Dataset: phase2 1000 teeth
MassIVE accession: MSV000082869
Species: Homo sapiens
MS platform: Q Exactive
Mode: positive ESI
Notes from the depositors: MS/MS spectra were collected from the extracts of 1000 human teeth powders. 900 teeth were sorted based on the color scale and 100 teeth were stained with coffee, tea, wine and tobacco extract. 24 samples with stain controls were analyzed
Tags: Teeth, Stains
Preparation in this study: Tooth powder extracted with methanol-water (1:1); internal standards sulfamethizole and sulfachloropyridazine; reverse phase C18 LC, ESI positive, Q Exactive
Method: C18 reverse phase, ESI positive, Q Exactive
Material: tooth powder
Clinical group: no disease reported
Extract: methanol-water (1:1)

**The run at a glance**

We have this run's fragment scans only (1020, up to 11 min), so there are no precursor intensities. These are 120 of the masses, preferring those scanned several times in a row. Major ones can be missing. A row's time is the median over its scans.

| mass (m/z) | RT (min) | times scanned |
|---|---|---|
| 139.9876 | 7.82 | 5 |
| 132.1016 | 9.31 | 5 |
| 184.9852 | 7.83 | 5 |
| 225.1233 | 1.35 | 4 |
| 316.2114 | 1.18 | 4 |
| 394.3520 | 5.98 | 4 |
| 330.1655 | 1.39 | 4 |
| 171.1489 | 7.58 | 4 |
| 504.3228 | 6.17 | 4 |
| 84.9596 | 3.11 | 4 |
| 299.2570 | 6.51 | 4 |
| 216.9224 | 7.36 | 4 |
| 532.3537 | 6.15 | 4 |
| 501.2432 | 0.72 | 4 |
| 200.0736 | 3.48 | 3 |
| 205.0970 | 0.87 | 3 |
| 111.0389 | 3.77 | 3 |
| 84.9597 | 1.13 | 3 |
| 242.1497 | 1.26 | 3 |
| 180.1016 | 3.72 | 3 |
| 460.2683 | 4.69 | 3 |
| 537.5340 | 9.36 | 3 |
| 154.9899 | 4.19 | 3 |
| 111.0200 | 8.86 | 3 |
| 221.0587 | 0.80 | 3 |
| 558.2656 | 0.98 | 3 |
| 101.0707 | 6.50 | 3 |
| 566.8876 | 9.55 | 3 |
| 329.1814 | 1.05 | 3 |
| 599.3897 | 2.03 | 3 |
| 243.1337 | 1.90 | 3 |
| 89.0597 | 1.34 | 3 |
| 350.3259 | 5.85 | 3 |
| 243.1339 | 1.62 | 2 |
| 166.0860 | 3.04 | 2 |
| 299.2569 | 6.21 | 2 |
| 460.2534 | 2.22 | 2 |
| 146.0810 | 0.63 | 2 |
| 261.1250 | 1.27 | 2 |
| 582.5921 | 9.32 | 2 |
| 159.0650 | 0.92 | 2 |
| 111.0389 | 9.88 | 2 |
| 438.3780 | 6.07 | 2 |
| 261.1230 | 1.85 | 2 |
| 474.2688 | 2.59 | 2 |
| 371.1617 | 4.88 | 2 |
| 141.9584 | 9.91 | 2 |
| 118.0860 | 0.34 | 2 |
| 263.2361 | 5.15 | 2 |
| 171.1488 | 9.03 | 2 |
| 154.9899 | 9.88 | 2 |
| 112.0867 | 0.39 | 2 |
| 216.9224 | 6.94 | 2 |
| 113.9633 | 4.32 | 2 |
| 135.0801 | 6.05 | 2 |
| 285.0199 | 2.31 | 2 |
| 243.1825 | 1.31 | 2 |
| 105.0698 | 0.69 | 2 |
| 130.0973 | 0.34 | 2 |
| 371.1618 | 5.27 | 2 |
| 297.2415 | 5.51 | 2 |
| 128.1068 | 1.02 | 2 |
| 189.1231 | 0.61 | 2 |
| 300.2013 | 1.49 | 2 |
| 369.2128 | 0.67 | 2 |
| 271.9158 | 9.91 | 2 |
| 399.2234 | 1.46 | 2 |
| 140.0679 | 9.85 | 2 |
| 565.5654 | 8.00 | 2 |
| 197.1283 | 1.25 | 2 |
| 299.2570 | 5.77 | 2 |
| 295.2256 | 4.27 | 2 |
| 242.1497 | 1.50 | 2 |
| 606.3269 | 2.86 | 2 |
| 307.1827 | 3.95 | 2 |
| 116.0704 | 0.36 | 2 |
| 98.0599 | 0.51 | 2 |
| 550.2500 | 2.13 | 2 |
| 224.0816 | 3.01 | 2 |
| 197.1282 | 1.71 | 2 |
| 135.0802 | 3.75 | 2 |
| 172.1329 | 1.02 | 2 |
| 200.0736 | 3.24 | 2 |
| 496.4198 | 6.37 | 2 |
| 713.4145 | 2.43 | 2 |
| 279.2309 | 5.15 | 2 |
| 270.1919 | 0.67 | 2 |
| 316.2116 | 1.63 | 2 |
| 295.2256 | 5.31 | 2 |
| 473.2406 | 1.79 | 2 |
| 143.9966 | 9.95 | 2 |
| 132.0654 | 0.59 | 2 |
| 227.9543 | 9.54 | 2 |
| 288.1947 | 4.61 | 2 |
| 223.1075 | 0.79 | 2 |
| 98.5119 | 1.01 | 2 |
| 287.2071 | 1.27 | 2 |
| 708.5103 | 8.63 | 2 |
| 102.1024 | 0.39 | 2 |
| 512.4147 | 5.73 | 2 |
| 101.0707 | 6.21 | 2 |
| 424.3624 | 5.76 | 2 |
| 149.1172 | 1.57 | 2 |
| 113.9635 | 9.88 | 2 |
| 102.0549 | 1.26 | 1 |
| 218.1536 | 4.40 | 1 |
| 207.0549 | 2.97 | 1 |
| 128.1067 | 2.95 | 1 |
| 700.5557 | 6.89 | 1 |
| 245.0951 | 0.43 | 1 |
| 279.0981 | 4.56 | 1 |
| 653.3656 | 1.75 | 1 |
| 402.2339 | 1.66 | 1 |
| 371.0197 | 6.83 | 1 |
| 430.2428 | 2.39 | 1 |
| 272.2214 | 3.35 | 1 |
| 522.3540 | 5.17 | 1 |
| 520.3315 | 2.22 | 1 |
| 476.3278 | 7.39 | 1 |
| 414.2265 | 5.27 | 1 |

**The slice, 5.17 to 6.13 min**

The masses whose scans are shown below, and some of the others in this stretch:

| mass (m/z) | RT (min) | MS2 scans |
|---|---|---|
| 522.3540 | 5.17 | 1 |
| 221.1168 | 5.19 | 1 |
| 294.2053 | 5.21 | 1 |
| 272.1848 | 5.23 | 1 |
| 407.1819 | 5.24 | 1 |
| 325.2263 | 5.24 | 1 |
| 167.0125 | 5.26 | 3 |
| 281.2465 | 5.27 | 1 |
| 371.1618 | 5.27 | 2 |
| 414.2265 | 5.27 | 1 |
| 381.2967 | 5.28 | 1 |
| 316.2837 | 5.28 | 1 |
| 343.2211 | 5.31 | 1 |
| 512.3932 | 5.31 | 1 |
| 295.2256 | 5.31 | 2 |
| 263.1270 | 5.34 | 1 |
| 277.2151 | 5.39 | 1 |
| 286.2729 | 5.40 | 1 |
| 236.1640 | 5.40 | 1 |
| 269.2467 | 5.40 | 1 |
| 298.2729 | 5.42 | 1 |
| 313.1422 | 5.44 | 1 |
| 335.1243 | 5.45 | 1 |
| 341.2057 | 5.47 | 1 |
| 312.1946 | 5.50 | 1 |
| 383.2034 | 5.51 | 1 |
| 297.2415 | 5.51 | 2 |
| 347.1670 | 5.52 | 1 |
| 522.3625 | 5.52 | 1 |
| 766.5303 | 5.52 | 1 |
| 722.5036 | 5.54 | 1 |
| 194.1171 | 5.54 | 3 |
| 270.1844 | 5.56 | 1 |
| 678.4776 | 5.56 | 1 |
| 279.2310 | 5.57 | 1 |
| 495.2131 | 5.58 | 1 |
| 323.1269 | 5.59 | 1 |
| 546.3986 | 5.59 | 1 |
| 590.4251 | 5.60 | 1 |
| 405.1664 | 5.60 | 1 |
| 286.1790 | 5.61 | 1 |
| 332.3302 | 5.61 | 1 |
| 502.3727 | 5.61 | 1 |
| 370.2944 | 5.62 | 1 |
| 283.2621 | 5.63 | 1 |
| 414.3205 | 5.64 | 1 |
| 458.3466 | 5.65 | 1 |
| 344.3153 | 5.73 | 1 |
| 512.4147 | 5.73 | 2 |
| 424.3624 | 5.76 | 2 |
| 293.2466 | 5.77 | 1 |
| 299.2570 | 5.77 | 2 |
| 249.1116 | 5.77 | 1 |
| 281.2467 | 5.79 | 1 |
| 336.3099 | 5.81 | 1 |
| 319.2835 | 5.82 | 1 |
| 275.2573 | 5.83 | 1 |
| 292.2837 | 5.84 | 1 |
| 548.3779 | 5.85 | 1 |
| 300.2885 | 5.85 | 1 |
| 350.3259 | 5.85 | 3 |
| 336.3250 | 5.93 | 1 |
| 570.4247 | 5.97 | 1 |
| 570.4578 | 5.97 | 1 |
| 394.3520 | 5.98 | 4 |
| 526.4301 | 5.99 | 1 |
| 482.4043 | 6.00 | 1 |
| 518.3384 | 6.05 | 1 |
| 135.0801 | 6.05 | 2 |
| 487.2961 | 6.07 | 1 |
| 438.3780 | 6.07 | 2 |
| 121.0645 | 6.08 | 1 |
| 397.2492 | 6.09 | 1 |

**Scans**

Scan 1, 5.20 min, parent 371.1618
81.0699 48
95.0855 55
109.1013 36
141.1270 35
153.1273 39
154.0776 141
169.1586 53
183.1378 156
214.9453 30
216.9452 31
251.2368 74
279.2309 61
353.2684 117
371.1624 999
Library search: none. Formula: undetermined. Fragments with one fitting formula: 169.1586 C11H21O+, 153.1273 C10H17O+, 109.1013 C8H13+, 95.0855 C7H11+, 81.0699 C6H9+.

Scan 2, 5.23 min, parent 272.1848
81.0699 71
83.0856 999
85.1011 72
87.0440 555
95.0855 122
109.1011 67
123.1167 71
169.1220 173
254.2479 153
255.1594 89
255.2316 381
Tentatively 6-(2-methylprop-2-enoyloxy)hexyl 2-methylprop-2-enoate, C=C(C)C(=O)OCCCCCCOC(=O)C(=C)C (C14H22O4, [M+NH4]+).
Ranked candidates for C14H22O4 [M+NH4]+: 6-(2-methylprop-2-enoyloxy)hexyl 2-methylprop-2-enoate, C=C(C)C(=O)OCCCCCCOC(=O)C(=C)C, p=63% | 6-but-2-enoyloxyhexyl but-2-enoate, CC=CC(=O)OCCCCCCOC(=O)C=CC, p=5% | not listed, p=32%
Peaks: 81.0699: C6H9+ | 83.0856: C6H11+ | 85.1011: C6H13+ | 87.0440: C4H7O2+ | 95.0855: C7H11+ | 109.1011: C8H13+ | 123.1167: C9H15+ | 169.1220: C10H17O2+ | 255.1594: C14H23O4+

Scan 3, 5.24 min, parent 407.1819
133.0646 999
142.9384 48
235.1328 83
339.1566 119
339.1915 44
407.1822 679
C23H28NaO5+; most likely C23H28O5 as [M+Na]+. No structure assigned. Another ion of the same compound would help confirm this.
Peaks: 133.0646: C9H9O+ | 235.1328: C14H19O3+ | 339.1566: C19H24NaO4+ | 407.1822: C23H28NaO5+ (precursor)

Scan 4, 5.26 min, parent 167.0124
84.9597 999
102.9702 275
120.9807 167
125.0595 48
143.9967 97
Reads as inorganic or metal-containing ion.

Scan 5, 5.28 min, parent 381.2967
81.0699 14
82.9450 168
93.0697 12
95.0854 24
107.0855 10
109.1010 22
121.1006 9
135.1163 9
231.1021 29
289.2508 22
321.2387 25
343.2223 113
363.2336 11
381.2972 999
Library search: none. Formula: undetermined. Fragments with one fitting formula: 135.1163 C10H15+, 121.1006 C9H13+, 109.1010 C8H13+, 107.0855 C8H11+, 95.0854 C7H11+, 93.0697 C7H9+, 81.0699 C6H9+.

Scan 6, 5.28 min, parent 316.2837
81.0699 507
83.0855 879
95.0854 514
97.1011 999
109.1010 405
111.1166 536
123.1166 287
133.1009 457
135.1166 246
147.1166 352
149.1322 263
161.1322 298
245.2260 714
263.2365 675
Tentatively FA 18:1+1O, CCCCCCCCC1OC1CCCCCCCC(=O)O (C18H34O3, [M+NH4]+).
Ranked candidates for C18H34O3 [M+NH4]+: FA 18:1+1O, CCCCCCCCC1OC1CCCCCCCC(=O)O, p=50% | not listed, p=50%
Peaks: 81.0699: C6H9+ | 83.0855: C6H11+ | 95.0854: C7H11+ | 97.1011: C7H13+ | 109.1010: C8H13+ | 111.1166: C8H15+ | 123.1166: C9H15+ | 133.1009: C10H13+ | 135.1166: C10H15+ | 147.1166: C11H15+ | 149.1322: C11H17+ | 161.1322: C12H17+ | 245.2260: C18H29+ | 263.2365: C18H31O+

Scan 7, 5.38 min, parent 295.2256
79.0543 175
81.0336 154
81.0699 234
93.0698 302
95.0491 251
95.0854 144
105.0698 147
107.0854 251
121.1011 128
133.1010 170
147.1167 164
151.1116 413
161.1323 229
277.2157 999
Tentatively the lipid FA 18:3;O (C18H30O3, [M+H]+).
Peaks: 79.0543: C6H7+ | 81.0336: C5H5O+ | 81.0699: C6H9+ | 93.0698: C7H9+ | 95.0491: C6H7O+ | 95.0854: C7H11+ | 105.0698: C8H9+ | 107.0854: C8H11+ | 121.1011: C9H13+ | 133.1010: C10H13+ | 147.1167: C11H15+ | 151.1116: C10H15O+ | 161.1323: C12H17+ | 277.2157: C18H29O2+

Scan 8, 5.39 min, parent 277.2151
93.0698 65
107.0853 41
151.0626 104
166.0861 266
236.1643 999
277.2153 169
Composition C18H29O2+; not identified further. Some main peaks are unassigned, so the spectrum may be mixed.

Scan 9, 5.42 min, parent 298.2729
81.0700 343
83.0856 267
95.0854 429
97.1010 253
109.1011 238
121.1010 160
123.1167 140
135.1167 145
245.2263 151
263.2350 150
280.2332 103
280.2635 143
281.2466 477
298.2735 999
Tentatively the lipid NAE 16:1 (C18H35NO2, [M+H]+).
Peaks: 81.0700: C6H9+ | 83.0856: C6H11+ | 95.0854: C7H11+ | 97.1010: C7H13+ | 109.1011: C8H13+ | 121.1010: C9H13+ | 123.1167: C9H15+ | 135.1167: C10H15+ | 245.2263: C18H29+ | 280.2635: C18H34NO+ | 281.2466: C18H33O2+ | 298.2735: C18H36NO2+ (precursor)

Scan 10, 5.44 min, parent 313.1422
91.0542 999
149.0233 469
Likely Benzyl butyl phthalate, CCCCOC(=O)c1ccccc1C(=O)OCc1ccccc1 or a close isomer (C19H20O4, [M+H]+). Likely class: Benzene and substituted derivatives.
Peaks: 91.0542: C7H7+ | 149.0233: C8H5O3+

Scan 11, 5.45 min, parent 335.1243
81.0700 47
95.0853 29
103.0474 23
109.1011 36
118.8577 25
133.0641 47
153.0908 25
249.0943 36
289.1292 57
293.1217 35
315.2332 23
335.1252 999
Appears at about the same time as scan 10, and the two masses fit one molecule, C19H20O4, as [M+H]+ there and [M+Na]+ here. So this ion is probably C19H20NaO4+.

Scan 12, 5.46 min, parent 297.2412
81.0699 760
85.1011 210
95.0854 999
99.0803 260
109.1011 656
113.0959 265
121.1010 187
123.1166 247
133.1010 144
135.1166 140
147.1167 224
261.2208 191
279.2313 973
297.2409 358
Composition C18H33O3+; not identified further.
Peaks: 81.0699: C6H9+ | 85.1011: C6H13+ | 95.0854: C7H11+ | 99.0803: C6H11O+ | 109.1011: C8H13+ | 113.0959: C7H13O+ | 121.1010: C9H13+ | 123.1166: C9H15+ | 133.1010: C10H13+ | 135.1166: C10H15+ | 147.1167: C11H15+ | 261.2208: C18H29O+ | 279.2313: C18H31O2+ | 297.2409: C18H33O3+ (precursor)

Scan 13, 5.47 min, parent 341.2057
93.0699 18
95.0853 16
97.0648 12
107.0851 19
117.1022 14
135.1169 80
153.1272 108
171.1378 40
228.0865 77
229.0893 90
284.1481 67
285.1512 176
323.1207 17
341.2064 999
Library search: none. Formula: undetermined. Fragments with one fitting formula: 171.1378 C10H19O2+, 153.1272 C10H17O+, 135.1169 C10H15+, 117.1022 C5H13N2O+, 107.0851 C8H11+, 97.0648 C6H9O+, 95.0853 C7H11+, 93.0699 C7H9+.

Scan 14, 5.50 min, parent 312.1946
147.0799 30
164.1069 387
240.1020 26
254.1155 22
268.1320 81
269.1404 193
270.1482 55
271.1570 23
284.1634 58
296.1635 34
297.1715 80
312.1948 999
Tentatively CC1=CC(=O)C(C(C)C)=CC1=Nc1cc(C(C)C)c(O)cc1C or a related isomer (C20H25NO2, [M+H]+).
Ranked candidates for C20H25NO2 [M+H]+: CC1=CC(=O)C(C(C)C)=CC1=Nc1cc(C(C)C)c(O)cc1C, p=41% | not listed, p=59%
Peaks: 147.0799: C10H11O+ | 164.1069: C10H14NO+ | 240.1020: C15H14NO2+ | 268.1320: C17H18NO2+ | 269.1404: C17H19NO2+• | 270.1482: C17H20NO2+ | 284.1634: C18H22NO2+ | 296.1635: C19H22NO2+ | 297.1715: C19H23NO2+• | 312.1948: C20H26NO2+ (precursor)

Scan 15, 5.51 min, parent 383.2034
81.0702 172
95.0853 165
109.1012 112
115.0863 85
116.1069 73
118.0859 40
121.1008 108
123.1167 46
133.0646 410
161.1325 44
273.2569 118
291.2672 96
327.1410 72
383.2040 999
Likely Tributyl citrate, CCCCOC(=O)CC(O)(CC(=O)OCCCC)C(=O)OCCCC or a close isomer (C18H32O7, [M+Na]+). Likely class: Carboxylic acids and derivatives. Another ion of the same compound would help confirm this.
Peaks: 81.0702: C6H9+ | 95.0853: C7H11+ | 109.1012: C8H13+ | 121.1008: C9H13+ | 123.1167: C9H15+ | 133.0646: C9H9O+ | 161.1325: C12H17+ | 327.1410: C14H24NaO7+ | 383.2040: C18H32NaO7+ (precursor)

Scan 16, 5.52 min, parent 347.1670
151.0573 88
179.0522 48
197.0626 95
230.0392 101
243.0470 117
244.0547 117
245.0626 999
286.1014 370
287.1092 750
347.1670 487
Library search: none. Candidate ion formulas, none certain: C20H27O3S+, score 0.33.

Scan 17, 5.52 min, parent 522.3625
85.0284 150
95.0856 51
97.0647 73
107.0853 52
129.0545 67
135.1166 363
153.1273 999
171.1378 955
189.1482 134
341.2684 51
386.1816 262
Likely Rha-C10-C10, CCCCCCCC(CC(=O)O)OC(=O)CC(CCCCCCC)OC1OC(C)C(O)C(O)C1O or a close isomer (C26H48O9, [M+NH4]+). Likely class: Fatty Acyls.
Peaks: 85.0284: C4H5O2+ | 95.0856: C7H11+ | 97.0647: C6H9O+ | 107.0853: C8H11+ | 129.0545: C6H9O3+ | 135.1166: C10H15+ | 153.1273: C10H17O+ | 171.1378: C10H19O2+ | 189.1482: C10H21O3+ | 341.2684: C20H37O4+

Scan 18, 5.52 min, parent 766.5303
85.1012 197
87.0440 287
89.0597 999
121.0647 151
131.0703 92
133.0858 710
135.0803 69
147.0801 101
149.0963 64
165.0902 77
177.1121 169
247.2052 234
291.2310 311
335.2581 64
Tentatively CCCCCCCCCc1ccc(OCCOCCOCCOCCOCCOCCOCCOCCOCCOCCOCCOCCO)cc1 or a related isomer (C39H72O13, [M+NH4]+).
Ranked candidates for C39H72O13 [M+NH4]+: CCCCCCCCCc1ccc(OCCOCCOCCOCCOCCOCCOCCOCCOCCOCCOCCOCCO)cc1, p=33% | CCCCCCC(C)(C)c1ccc(OCCOCCOCCOCCOCCOCCOCCOCCOCCOCCOCCOCCO)cc1, p=4% | not listed, p=63%
Peaks: 85.1012: C6H13+ | 87.0440: C4H7O2+ | 89.0597: C4H9O2+ | 121.0647: C8H9O+ | 131.0703: C6H11O3+ | 133.0858: C6H13O3+ | 135.0803: C9H11O+ | 147.0801: C10H11O+ | 149.0963: C10H13O+ | 165.0902: C10H13O2+ | 177.1121: C8H17O4+ | 247.2052: C17H27O+ | 291.2310: C19H31O2+ | 335.2581: C21H35O3+

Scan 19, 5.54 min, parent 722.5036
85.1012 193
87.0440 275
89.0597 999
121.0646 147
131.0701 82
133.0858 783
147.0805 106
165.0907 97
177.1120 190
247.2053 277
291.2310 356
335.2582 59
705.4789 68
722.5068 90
Tentatively CCCCCCCCCc1ccc(OCCOCCOCCOCCOCCOCCOCCOCCOCCOCCOCCO)cc1 or a related isomer (C37H68O12, [M+NH4]+). Likely class: Phenol ethers.
Ranked candidates for C37H68O12 [M+NH4]+: CCCCCCCCCc1ccc(OCCOCCOCCOCCOCCOCCOCCOCCOCCOCCOCCO)cc1, p=37% | CCCCCCC(C)(C)c1ccc(OCCOCCOCCOCCOCCOCCOCCOCCOCCOCCOCCO)cc1, p=11% | CCC(C)CCC(CC)c1ccc(OCCOCCOCCOCCOCCOCCOCCOCCOCCOCCOCCO)cc1, p=6% | not listed, p=46%
Peaks: 85.1012: C6H13+ | 87.0440: C4H7O2+ | 89.0597: C4H9O2+ | 121.0646: C8H9O+ | 131.0701: C6H11O3+ | 133.0858: C6H13O3+ | 147.0805: C10H11O+ | 165.0907: C10H13O2+ | 177.1120: C8H17O4+ | 247.2053: C17H27O+ | 291.2310: C19H31O2+ | 335.2582: C21H35O3+ | 705.4789: C37H69O12+ | 722.5068: C37H72NO12+ (precursor)

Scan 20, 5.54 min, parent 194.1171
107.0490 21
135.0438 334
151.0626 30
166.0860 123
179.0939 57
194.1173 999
Composition C11H16NO2+; not identified further.
Ranked candidates: Ethyl 4-(dimethylamino)benzoate, CCOC(=O)c1ccc(N(C)C)cc1 as [M+H]+, p=24% | 2-ethoxy-4-[1-hydroxy-2-(methylamino)ethyl]phenol, CCOc1cc(C(O)CNC)ccc1O as [M+H-H2O]+, p=7% | not listed, p=69%
Peaks: 107.0490: C7H7O+ | 135.0438: C8H7O2+ | 166.0860: C9H12NO2+ | 179.0939: C10H13NO2+• | 194.1173: C11H16NO2+ (precursor)

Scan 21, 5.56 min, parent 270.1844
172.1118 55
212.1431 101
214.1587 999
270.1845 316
C18H24NO+; most likely C18H23NO as [M+H]+. No structure assigned. Likely class: Indoles and derivatives.
Peaks: 172.1118: C12H14N+ | 212.1431: C15H18N+ | 214.1587: C15H20N+ | 270.1845: C18H24NO+ (precursor)

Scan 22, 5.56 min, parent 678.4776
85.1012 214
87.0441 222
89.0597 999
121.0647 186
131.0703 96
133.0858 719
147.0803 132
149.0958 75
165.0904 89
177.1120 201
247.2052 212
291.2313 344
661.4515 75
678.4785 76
Tentatively CCCCCCCCCc1ccc(OCCOCCOCCOCCOCCOCCOCCOCCOCCOCCO)cc1 or a related isomer (C35H64O11, [M+NH4]+). Likely class: Phenol ethers.
Ranked candidates for C35H64O11 [M+NH4]+: CCCCCCCCCc1ccc(OCCOCCOCCOCCOCCOCCOCCOCCOCCOCCO)cc1, p=18% | CCCCCCC(C)(C)c1ccc(OCCOCCOCCOCCOCCOCCOCCOCCOCCOCCO)cc1, p=14% | CC(C)CC(C)CC(C)c1ccc(OCCOCCOCCOCCOCCOCCOCCOCCOCCOCCO)cc1, p=6% | not listed, p=62%
Peaks: 85.1012: C6H13+ | 87.0441: C4H7O2+ | 89.0597: C4H9O2+ | 121.0647: C8H9O+ | 131.0703: C6H11O3+ | 133.0858: C6H13O3+ | 147.0803: C10H11O+ | 149.0958: C10H13O+ | 165.0904: C10H13O2+ | 177.1120: C8H17O4+ | 247.2052: C17H27O+ | 291.2313: C19H31O2+ | 661.4515: C35H65O11+ | 678.4785: C35H68NO11+ (precursor)

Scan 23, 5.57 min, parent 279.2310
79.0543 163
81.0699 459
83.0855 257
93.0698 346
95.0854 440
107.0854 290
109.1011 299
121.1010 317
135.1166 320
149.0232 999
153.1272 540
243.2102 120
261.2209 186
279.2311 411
Composition C18H31O2+; not identified further. Likely class: Fatty Acyls.
Peaks: 79.0543: C6H7+ | 81.0699: C6H9+ | 83.0855: C6H11+ | 93.0698: C7H9+ | 95.0854: C7H11+ | 107.0854: C8H11+ | 109.1011: C8H13+ | 121.1010: C9H13+ | 135.1166: C10H15+ | 153.1272: C10H17O+ | 243.2102: C18H27+ | 261.2209: C18H29O+ | 279.2311: C18H31O2+ (precursor)

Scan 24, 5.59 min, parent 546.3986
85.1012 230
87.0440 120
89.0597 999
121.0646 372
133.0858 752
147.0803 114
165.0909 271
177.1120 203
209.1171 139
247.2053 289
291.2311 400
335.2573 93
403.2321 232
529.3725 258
Tentatively CCCCCCCCCc1ccc(OCCOCCOCCOCCOCCOCCOCCO)cc1 or a related isomer (C29H52O8, [M+NH4]+). Likely class: Benzene and substituted derivatives.
Ranked candidates for C29H52O8 [M+NH4]+: CCCCCCCCCc1ccc(OCCOCCOCCOCCOCCOCCOCCO)cc1, p=22% | CCCCCCC(C)(C)c1ccc(OCCOCCOCCOCCOCCOCCOCCO)cc1, p=18% | not listed, p=60%
Peaks: 85.1012: C6H13+ | 87.0440: C4H7O2+ | 121.0646: C8H9O+ | 147.0803: C10H11O+ | 165.0909: C10H13O2+ | 209.1171: C12H17O3+ | 247.2053: C17H27O+ | 291.2311: C19H31O2+ | 403.2321: C20H35O8+ | 529.3725: C29H53O8+

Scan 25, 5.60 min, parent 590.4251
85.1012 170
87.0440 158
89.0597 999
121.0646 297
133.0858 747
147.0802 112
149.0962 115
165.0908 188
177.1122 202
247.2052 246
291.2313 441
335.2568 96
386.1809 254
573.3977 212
Tentatively CCCCCCCCCc1ccc(OCCOCCOCCOCCOCCOCCOCCOCCO)cc1 or a related isomer (C31H56O9, [M+NH4]+). Likely class: Phenol ethers.
Ranked candidates for C31H56O9 [M+NH4]+: CCCCCCCCCc1ccc(OCCOCCOCCOCCOCCOCCOCCOCCO)cc1, p=30% | CCCCCCC(C)(C)c1ccc(OCCOCCOCCOCCOCCOCCOCCOCCO)cc1, p=20% | not listed, p=50%
Peaks: 85.1012: C6H13+ | 87.0440: C4H7O2+ | 121.0646: C8H9O+ | 147.0802: C10H11O+ | 149.0962: C10H13O+ | 165.0908: C10H13O2+ | 247.2052: C17H27O+ | 291.2313: C19H31O2+ | 573.3977: C31H57O9+

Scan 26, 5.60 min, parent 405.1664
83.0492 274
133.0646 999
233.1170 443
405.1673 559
Ion formula probably C23H26NaO5+. A better scan would help confirm this.
Ranked candidates for C23H26O5 [M+Na]+: COc1ccc(C2CC(=O)c3c(OC)cc(OC)c(CC=C(C)C)c3O2)cc1, p=13% | not listed, p=87%
Peaks: 83.0492: C5H7O+ | 133.0646: C9H9O+ | 233.1170: C14H17O3+ | 405.1673: C23H26NaO5+ (precursor)

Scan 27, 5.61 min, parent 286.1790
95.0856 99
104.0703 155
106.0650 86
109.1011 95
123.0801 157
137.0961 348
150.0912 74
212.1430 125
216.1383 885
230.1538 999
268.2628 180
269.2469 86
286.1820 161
Ion formula probably C18H24NO2+.
Peaks: 95.0856: C7H11+ | 104.0703: C4H10NO2+ | 106.0650: C7H8N+ | 109.1011: C8H13+ | 123.0801: C8H11O+ | 137.0961: C9H13O+ | 150.0912: C9H12NO+ | 212.1430: C15H18N+ | 216.1383: C14H18NO+ | 230.1538: C15H20NO+ | 286.1820: C18H24NO2+ (precursor)

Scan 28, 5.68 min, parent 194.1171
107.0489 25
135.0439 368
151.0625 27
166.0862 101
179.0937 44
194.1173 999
Composition C11H16NO2+; not identified further.
Ranked candidates: Ethyl 4-(dimethylamino)benzoate, CCOC(=O)c1ccc(N(C)C)cc1 as [M+H]+, p=24% | 2-ethoxy-4-[1-hydroxy-2-(methylamino)ethyl]phenol, CCOc1cc(C(O)CNC)ccc1O as [M+H-H2O]+, p=7% | not listed, p=69%
Peaks: 107.0489: C7H7O+ | 135.0439: C8H7O2+ | 166.0862: C9H12NO2+ | 179.0937: C10H13NO2+• | 194.1173: C11H16NO2+ (precursor)

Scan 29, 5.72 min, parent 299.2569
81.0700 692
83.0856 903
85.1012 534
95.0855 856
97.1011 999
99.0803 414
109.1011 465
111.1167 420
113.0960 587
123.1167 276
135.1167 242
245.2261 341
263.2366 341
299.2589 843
Composition C18H35O3+; not identified further.
Peaks: 81.0700: C6H9+ | 83.0856: C6H11+ | 85.1012: C6H13+ | 95.0855: C7H11+ | 97.1011: C7H13+ | 99.0803: C6H11O+ | 109.1011: C8H13+ | 111.1167: C8H15+ | 113.0960: C7H13O+ | 123.1167: C9H15+ | 135.1167: C10H15+ | 245.2261: C18H29+ | 263.2366: C18H31O+ | 299.2589: C18H35O3+ (precursor)

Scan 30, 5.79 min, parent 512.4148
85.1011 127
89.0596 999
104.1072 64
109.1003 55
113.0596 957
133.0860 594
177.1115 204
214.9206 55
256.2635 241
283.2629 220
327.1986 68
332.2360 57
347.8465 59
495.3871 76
Composition C26H58NO8+; not identified further. Likely class: Organooxygen compounds.
Peaks: 85.1011: C6H13+ | 89.0596: C4H9O2+ | 109.1003: C8H13+ | 113.0596: C6H9O2+ | 133.0860: C6H13O3+ | 177.1115: C8H17O4+ | 256.2635: C16H34NO+ | 495.3871: C26H55O8+

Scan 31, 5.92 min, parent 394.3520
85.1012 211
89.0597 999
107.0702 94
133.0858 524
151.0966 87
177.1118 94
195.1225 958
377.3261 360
C21H48NO5+; most likely C21H44O5 as [M+NH4]+. No structure assigned. Likely class: Organooxygen compounds.
Ranked candidates for C21H44O5 [M+NH4]+: 2-[2-[2-(2-tridecoxyethoxy)ethoxy]ethoxy]ethanol, CCCCCCCCCCCCCOCCOCCOCCOCCO, p=13% | 2-[2-[2-(2-tridecan-7-yloxyethoxy)ethoxy]ethoxy]ethanol, CCCCCCC(CCCCCC)OCCOCCOCCOCCO, p=6% | CCCCCCCCCCCC(C)OCCOCCOCCOCCO (in silico), p=4% | not listed, p=77%
Peaks: 85.1012: C6H13+ | 107.0702: C4H11O3+ | 151.0966: C6H15O4+ | 195.1225: C8H19O5+ | 377.3261: C21H45O5+

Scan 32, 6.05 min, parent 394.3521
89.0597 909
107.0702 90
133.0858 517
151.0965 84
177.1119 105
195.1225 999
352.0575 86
C21H48NO5+; most likely C21H44O5 as [M+NH4]+. No structure assigned. Likely class: Organooxygen compounds.
Ranked candidates for C21H44O5 [M+NH4]+: 2-[2-[2-(2-tridecoxyethoxy)ethoxy]ethoxy]ethanol, CCCCCCCCCCCCCOCCOCCOCCOCCO, p=13% | 2-[2-[2-(2-tridecan-7-yloxyethoxy)ethoxy]ethoxy]ethanol, CCCCCCC(CCCCCC)OCCOCCOCCOCCO, p=6% | CCCCCCCCCCCC(C)OCCOCCOCCOCCO (in silico), p=4% | not listed, p=77%
Peaks: 107.0702: C4H11O3+ | 151.0965: C6H15O4+ | 195.1225: C8H19O5+

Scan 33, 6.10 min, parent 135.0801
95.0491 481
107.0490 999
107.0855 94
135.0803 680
Composition C9H11O+; not identified further. Likely class: Phenol ethers.
Peaks: 95.0491: C6H7O+ | 107.0490: C7H7O+ | 107.0855: C8H11+ | 135.0803: C9H11O+ (precursor)

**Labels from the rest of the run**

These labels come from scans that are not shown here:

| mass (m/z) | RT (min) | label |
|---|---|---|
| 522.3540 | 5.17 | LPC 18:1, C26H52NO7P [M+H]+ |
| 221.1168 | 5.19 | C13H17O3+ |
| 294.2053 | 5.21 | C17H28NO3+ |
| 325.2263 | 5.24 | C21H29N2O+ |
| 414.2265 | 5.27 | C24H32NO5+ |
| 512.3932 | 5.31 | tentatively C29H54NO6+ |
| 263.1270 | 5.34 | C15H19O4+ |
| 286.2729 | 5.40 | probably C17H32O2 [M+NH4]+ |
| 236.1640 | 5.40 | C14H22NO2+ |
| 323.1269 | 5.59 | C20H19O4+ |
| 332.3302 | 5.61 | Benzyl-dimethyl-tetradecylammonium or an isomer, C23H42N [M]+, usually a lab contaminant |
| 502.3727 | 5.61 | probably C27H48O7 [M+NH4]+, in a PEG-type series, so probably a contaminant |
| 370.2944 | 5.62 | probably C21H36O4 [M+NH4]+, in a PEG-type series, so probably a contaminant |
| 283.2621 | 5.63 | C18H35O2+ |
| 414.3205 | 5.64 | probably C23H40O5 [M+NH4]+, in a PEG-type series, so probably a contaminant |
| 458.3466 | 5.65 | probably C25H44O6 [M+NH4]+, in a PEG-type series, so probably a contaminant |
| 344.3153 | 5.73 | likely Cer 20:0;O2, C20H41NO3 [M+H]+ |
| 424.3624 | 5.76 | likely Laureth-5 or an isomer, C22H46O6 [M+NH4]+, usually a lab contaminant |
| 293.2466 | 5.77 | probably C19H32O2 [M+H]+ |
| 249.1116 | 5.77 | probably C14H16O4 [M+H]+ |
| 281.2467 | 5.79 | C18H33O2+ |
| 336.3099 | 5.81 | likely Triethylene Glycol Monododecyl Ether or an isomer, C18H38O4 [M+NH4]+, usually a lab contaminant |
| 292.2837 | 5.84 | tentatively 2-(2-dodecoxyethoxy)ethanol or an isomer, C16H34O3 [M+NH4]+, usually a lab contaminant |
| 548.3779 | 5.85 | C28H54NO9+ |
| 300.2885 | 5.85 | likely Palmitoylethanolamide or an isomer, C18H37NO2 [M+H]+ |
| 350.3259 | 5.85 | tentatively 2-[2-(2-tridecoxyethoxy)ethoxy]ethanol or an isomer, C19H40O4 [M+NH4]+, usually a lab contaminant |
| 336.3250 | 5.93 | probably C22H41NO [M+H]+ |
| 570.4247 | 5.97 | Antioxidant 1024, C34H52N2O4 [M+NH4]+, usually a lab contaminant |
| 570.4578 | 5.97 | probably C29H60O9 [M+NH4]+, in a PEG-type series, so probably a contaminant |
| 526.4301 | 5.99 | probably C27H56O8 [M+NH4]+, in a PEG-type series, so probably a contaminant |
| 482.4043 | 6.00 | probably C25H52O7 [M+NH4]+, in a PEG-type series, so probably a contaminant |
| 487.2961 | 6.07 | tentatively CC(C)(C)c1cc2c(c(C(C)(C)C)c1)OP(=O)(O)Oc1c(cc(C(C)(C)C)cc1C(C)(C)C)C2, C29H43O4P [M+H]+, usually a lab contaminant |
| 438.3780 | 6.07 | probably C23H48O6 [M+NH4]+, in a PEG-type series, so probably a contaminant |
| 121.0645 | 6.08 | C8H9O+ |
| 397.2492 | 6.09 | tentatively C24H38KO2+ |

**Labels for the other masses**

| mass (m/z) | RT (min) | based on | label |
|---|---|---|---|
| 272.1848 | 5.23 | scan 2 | tentatively 6-(2-methylprop-2-enoyloxy)hexyl 2-methylprop-2-enoate, C14H22O4 [M+NH4]+ |
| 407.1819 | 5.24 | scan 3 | probably C23H28O5 [M+Na]+ |
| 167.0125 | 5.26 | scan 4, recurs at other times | probably an inorganic or metal-containing ion (perhaps background, or a peak's tail) |
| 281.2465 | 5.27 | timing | probably [M+H-H2O]+ of the molecule that gives 316.2837 (tentatively FA 18:1+1O) |
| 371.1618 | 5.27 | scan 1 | unknown |
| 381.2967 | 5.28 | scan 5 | unknown |
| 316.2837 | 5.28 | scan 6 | tentatively FA 18:1+1O, C18H34O3 [M+NH4]+ |
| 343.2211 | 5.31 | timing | probably [M+2Na-H]+ of the molecule that gives 316.2837 (tentatively FA 18:1+1O) |
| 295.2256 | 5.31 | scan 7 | tentatively FA 18:3;O, C18H30O3 [M+H]+ |
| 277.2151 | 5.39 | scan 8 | probably C18H29O2+ (the spectrum may be mixed) |
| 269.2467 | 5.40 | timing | probably [M+H]+ of the molecule that gives 286.2729 (C17H32O2) |
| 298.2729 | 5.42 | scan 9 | tentatively NAE 16:1, C18H35NO2 [M+H]+ |
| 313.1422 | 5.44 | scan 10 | likely Benzyl butyl phthalate or an isomer, C19H20O4 [M+H]+, usually a lab contaminant |
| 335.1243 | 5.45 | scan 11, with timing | probably [M+Na]+ of the molecule that gives 313.1422 (likely Benzyl butyl phthalate or an isomer), usually a lab contaminant |
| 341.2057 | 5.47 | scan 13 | unknown |
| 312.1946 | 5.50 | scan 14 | tentatively CC1=CC(=O)C(C(C)C)=CC1=Nc1cc(C(C)C)c(O)cc1C or an isomer, C20H25NO2 [M+H]+ |
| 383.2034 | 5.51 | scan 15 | likely Tributyl citrate or an isomer, C18H32O7 [M+Na]+, usually a lab contaminant |
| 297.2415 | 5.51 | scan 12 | C18H33O3+ |
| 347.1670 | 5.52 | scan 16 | unknown |
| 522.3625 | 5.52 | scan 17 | likely Rha-C10-C10 or an isomer, C26H48O9 [M+NH4]+ |
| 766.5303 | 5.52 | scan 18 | tentatively CCCCCCCCCc1ccc(OCCOCCOCCOCCOCCOCCOCCOCCOCCOCCOCCOCCO)cc1 or an isomer, C39H72O13 [M+NH4]+, usually a lab contaminant |
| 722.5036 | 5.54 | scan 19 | tentatively CCCCCCCCCc1ccc(OCCOCCOCCOCCOCCOCCOCCOCCOCCOCCOCCO)cc1 or an isomer, C37H68O12 [M+NH4]+, usually a lab contaminant |
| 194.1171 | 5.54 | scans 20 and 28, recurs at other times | C11H16NO2+ (perhaps background, or a peak's tail) |
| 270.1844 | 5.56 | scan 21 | probably C18H23NO [M+H]+ |
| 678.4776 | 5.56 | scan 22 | tentatively CCCCCCCCCc1ccc(OCCOCCOCCOCCOCCOCCOCCOCCOCCOCCO)cc1 or an isomer, C35H64O11 [M+NH4]+, usually a lab contaminant |
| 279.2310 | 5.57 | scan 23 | C18H31O2+ |
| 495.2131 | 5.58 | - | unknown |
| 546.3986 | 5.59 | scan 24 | tentatively CCCCCCCCCc1ccc(OCCOCCOCCOCCOCCOCCOCCO)cc1 or an isomer, C29H52O8 [M+NH4]+, usually a lab contaminant |
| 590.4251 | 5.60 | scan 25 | tentatively CCCCCCCCCc1ccc(OCCOCCOCCOCCOCCOCCOCCOCCO)cc1 or an isomer, C31H56O9 [M+NH4]+, usually a lab contaminant |
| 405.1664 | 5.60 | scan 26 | tentatively C23H26NaO5+ |
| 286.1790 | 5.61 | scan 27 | tentatively C18H24NO2+ |
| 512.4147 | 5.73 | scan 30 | C26H58NO8+, in a PEG-type series, so probably a contaminant |
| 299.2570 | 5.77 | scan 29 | C18H35O3+ |
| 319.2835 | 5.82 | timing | probably [M+H]+ of the molecule that gives 336.3099 (likely Triethylene Glycol Monododecyl Ether or an isomer), usually a lab contaminant |
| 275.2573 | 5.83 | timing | probably [M+H]+ of the molecule that gives 292.2837 (tentatively 2-(2-dodecoxyethoxy)ethanol or an isomer), usually a lab contaminant |
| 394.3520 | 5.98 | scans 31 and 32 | probably C21H44O5 [M+NH4]+, in a PEG-type series, so probably a contaminant |
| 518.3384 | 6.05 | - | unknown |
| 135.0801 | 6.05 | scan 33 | C9H11O+ |

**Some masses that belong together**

- At 5.28 min, 3 masses probably come from one molecule, tentatively FA 18:1+1O (C18H34O3): 316.2837 [M+NH4]+, 281.2465 [M+H-H2O]+ and 343.2211 [M+2Na-H]+.
- At 5.40 min, 2 masses probably come from one molecule, C17H32O2: 286.2729 [M+NH4]+ and 269.2467 [M+H]+.
- At 5.44 min, 2 masses probably come from one molecule, likely Benzyl butyl phthalate or an isomer (C19H20O4), usually a lab contaminant: 313.1422 [M+H]+ and 335.1243 [M+Na]+.
- At 5.81 min, 2 masses probably come from one molecule, likely Triethylene Glycol Monododecyl Ether or an isomer (C18H38O4), usually a lab contaminant: 336.3099 [M+NH4]+ and 319.2835 [M+H]+.
- At 5.84 min, 2 masses probably come from one molecule, tentatively 2-(2-dodecoxyethoxy)ethanol or an isomer (C16H34O3), usually a lab contaminant: 292.2837 [M+NH4]+ and 275.2573 [M+H]+.